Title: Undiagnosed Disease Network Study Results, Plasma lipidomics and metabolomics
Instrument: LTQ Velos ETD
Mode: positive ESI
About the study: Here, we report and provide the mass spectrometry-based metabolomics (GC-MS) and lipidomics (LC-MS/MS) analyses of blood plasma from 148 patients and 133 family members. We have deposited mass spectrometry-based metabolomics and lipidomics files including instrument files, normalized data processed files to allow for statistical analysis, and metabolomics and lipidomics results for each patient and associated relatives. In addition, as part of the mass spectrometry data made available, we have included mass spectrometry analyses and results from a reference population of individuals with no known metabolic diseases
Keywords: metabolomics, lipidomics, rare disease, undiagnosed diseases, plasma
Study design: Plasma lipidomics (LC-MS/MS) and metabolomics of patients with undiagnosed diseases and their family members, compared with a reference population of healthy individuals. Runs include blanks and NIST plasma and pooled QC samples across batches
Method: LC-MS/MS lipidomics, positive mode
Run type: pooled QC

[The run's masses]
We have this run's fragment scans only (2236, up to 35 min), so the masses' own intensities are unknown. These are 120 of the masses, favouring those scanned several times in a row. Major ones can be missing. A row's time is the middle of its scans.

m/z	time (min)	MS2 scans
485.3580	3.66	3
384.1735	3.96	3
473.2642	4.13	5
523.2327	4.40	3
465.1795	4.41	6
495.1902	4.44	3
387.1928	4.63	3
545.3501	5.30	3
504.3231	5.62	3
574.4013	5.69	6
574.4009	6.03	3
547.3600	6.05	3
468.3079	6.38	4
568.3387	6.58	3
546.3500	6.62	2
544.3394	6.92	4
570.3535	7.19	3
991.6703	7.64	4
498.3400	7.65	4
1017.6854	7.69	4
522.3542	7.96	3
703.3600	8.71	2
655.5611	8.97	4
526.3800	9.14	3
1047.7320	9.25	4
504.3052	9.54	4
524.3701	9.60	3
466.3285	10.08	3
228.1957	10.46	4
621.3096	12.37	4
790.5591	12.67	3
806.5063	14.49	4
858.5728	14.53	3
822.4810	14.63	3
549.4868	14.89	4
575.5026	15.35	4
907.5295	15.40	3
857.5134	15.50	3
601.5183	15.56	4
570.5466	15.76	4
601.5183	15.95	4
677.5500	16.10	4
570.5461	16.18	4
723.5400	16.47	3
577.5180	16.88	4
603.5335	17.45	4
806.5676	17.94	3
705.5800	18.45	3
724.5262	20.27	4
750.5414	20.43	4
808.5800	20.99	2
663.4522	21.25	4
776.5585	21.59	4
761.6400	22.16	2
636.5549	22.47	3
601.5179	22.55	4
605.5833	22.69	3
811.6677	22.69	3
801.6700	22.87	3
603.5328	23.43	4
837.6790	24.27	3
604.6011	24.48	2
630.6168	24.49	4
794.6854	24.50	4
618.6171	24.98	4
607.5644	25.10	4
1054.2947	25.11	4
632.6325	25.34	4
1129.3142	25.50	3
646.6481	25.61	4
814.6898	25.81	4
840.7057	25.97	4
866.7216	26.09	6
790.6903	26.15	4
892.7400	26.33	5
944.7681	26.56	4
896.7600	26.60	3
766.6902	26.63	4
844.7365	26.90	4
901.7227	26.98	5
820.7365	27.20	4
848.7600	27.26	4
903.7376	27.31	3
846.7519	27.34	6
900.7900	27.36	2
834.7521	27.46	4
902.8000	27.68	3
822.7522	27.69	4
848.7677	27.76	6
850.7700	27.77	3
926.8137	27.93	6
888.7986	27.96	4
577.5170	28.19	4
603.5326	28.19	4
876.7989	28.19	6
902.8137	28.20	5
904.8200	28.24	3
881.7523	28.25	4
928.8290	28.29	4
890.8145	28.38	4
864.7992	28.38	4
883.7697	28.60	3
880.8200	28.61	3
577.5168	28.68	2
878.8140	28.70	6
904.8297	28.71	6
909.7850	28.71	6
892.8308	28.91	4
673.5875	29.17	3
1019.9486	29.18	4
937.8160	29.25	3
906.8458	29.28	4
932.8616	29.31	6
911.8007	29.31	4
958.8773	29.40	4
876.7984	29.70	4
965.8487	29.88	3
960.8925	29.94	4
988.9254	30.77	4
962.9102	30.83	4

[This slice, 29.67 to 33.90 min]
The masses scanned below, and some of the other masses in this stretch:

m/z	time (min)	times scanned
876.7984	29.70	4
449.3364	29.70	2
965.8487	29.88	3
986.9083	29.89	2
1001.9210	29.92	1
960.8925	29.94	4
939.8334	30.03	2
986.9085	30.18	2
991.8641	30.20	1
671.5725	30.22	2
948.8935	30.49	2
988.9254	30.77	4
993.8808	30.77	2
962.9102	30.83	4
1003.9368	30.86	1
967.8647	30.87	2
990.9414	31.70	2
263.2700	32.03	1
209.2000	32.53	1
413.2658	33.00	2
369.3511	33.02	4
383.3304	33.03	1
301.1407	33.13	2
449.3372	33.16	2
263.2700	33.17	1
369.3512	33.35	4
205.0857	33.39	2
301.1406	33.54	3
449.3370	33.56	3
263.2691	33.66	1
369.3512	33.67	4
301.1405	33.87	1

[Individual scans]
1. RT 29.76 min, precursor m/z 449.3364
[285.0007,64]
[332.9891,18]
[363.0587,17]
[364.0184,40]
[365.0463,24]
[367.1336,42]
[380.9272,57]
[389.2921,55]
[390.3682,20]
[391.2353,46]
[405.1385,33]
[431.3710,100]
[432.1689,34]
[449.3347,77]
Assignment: Tentative composition C26H45N2O4+. This scan alone may not settle the call. Much of the strong signal is not assigned to this ion.

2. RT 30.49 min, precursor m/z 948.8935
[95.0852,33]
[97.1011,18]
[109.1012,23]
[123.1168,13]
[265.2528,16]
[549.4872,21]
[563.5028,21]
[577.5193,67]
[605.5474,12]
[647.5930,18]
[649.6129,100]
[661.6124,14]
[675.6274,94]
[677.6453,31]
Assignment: Level 3: TG 57:1 | C60H114O6 | [M+NH4]+.

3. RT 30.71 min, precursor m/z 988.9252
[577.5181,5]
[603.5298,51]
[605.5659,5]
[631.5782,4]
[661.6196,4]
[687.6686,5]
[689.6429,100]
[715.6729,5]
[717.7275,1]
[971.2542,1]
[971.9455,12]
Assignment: Lipid: TG 60:2 (C63H118O6, [M+NH4]+).

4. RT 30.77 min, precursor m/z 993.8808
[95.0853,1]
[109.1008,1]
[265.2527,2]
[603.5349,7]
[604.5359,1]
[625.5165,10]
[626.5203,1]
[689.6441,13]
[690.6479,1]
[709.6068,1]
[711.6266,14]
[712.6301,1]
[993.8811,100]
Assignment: Appears at about the same time as scan 3, and the two masses fit one molecule, C63H118O6, as [M+NH4]+ there and [M+Na]+ here. The ion is then C63H118NaO6+.

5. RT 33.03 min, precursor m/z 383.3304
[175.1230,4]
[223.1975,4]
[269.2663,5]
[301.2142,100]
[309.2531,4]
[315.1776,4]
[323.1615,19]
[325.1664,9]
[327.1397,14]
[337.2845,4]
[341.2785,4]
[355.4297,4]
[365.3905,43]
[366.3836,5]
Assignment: Tentative composition C27H43O+. This scan alone may not settle the call. Much of the strong signal is not assigned to this ion.

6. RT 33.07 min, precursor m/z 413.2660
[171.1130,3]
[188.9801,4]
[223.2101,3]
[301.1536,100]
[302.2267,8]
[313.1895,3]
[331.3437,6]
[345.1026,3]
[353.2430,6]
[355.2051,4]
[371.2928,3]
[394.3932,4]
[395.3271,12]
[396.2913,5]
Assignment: Tentative composition C24H38NaO4+. Another ion of the same compound would help confirm this.

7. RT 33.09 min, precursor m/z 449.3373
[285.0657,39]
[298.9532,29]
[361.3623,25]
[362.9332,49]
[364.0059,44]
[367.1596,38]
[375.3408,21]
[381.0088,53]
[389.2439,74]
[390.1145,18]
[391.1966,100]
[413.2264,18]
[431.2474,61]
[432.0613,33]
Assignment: Tentative composition C26H45N2O4+. This scan alone may not settle the call. Much of the strong signal is not assigned to this ion.

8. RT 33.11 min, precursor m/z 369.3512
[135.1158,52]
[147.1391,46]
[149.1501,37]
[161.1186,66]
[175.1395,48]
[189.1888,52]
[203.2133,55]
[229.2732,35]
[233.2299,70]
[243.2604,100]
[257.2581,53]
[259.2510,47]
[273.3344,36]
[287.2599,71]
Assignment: Tentative composition C27H45+. This scan alone may not settle the call. Much of the strong signal is not assigned to this ion.

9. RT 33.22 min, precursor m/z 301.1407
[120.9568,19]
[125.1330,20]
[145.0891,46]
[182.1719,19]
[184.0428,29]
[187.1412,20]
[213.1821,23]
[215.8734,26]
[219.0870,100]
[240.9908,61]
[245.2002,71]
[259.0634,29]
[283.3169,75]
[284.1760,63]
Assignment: Tentative composition C16H22NaO4+. This scan alone may not settle the call. Much of the strong signal is not assigned to this ion.

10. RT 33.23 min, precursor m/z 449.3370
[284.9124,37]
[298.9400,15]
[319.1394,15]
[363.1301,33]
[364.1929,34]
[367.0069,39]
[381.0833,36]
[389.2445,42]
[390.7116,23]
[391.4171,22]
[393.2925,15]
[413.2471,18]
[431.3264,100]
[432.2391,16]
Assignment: Tentative composition C26H45N2O4+. Much of the strong signal is not assigned to this ion.

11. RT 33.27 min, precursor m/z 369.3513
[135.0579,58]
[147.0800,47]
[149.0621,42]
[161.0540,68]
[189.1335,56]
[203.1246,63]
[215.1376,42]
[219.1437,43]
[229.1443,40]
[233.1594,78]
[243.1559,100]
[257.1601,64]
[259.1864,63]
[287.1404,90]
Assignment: Composition C27H45+; not identified further. This scan alone may not settle the call. Much of the strong signal is not assigned to this ion.

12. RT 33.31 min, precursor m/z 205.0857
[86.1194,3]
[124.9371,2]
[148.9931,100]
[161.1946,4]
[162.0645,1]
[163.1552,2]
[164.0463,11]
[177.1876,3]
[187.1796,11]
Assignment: Tentative composition C12H13O3+. This scan alone may not settle the call. Much of the strong signal is not assigned to this ion.

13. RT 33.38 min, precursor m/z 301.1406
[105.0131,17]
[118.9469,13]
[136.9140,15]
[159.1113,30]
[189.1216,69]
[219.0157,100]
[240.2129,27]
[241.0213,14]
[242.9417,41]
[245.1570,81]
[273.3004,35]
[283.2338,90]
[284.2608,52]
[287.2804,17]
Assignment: Tentative composition C16H22NaO4+. This scan alone may not settle the call. Much of the strong signal is not assigned to this ion.

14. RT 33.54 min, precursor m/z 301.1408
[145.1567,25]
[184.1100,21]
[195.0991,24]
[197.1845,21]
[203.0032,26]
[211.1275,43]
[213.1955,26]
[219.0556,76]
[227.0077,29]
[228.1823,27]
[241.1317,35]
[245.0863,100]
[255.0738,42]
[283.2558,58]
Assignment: Tentative composition C16H22NaO4+. This scan alone may not settle the call. Much of the strong signal is not assigned to this ion.

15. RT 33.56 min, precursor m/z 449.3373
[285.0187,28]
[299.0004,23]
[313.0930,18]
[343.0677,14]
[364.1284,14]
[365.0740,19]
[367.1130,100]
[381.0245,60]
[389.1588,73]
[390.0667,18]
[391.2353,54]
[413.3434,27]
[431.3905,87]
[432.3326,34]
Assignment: Tentative composition C26H45N2O4+. This scan alone may not settle the call. Much of the strong signal is not assigned to this ion.

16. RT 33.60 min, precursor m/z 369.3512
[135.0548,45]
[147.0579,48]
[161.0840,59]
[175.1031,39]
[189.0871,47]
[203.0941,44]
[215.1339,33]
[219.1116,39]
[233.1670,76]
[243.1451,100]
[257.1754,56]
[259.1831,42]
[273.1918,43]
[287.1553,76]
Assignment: Composition C27H45+; not identified further. This scan alone may not settle the call. Much of the strong signal is not assigned to this ion.

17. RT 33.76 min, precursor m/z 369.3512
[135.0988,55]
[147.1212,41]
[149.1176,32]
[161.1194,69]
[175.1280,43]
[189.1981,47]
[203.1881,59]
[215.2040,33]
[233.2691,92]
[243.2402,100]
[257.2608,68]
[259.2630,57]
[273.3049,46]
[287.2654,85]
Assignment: Composition C27H45+; not identified further. This scan alone may not settle the call. Much of the strong signal is not assigned to this ion.

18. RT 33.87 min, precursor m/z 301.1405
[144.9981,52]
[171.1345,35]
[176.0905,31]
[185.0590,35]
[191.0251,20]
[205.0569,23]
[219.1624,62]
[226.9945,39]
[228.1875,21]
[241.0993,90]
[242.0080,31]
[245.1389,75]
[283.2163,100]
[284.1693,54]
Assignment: Tentative composition C16H22NaO4+. This scan alone may not settle the call. Much of the strong signal is not assigned to this ion.

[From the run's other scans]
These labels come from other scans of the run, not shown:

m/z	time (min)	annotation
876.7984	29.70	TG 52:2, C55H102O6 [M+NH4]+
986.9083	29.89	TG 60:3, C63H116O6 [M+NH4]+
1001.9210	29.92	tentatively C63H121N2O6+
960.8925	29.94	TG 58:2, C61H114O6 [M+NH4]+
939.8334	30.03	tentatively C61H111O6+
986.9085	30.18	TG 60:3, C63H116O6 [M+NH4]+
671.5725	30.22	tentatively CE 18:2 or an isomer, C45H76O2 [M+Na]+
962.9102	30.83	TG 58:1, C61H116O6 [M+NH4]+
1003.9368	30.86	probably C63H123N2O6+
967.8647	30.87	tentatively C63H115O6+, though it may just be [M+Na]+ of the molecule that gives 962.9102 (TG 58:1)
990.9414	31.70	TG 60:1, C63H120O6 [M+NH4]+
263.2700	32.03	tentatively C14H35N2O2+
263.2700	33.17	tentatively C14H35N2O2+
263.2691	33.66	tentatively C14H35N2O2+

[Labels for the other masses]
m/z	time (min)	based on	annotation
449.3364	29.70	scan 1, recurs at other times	tentatively C26H45N2O4+ (the spectrum may be mixed) (perhaps background, or a peak's tail)
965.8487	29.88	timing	probably [M+Na]+ of the molecule that gives 960.8925 (TG 58:2)
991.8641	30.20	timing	probably [M+Na]+ of the molecule that gives 986.9085 (TG 60:3)
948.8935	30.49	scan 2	TG 57:1, C60H114O6 [M+NH4]+
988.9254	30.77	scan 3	TG 60:2, C63H118O6 [M+NH4]+
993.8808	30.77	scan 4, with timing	probably [M+Na]+ of the molecule that gives 988.9254 (TG 60:2)
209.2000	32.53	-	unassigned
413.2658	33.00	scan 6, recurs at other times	tentatively C24H38NaO4+ (perhaps background, or a peak's tail)
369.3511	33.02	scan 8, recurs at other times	tentatively C27H45+ (the spectrum may be mixed) (perhaps background, or a peak's tail)
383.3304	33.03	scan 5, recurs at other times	tentatively C27H43O+ (the spectrum may be mixed) (perhaps background, or a peak's tail)
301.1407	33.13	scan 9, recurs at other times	tentatively C16H22NaO4+ (the spectrum may be mixed) (perhaps background, or a peak's tail)
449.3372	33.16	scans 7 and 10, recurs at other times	tentatively C26H45N2O4+ (the spectrum may be mixed) (perhaps background, or a peak's tail)
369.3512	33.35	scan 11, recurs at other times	probably C27H45+ (the spectrum may be mixed) (perhaps background, or a peak's tail)
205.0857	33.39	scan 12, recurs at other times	tentatively C12H13O3+ (the spectrum may be mixed) (perhaps background, or a peak's tail)
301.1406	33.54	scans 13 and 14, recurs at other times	tentatively C16H22NaO4+ (the spectrum may be mixed) (perhaps background, or a peak's tail)
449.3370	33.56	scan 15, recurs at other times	tentatively C26H45N2O4+ (the spectrum may be mixed) (perhaps background, or a peak's tail)
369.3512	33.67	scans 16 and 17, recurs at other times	probably C27H45+ (the spectrum may be mixed) (perhaps background, or a peak's tail)
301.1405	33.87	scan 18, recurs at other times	tentatively C16H22NaO4+ (the spectrum may be mixed) (perhaps background, or a peak's tail)

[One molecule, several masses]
- At 29.94 min, 2 masses probably come from one molecule, TG 58:2 (C61H114O6): 960.8925 [M+NH4]+ and 965.8487 [M+Na]+.
- At 30.18 min, 2 masses probably come from one molecule, TG 60:3 (C63H116O6): 986.9085 [M+NH4]+ and 991.8641 [M+Na]+.
- At 30.77 min, 2 masses probably come from one molecule, TG 60:2 (C63H118O6): 988.9254 [M+NH4]+ and 993.8808 [M+Na]+.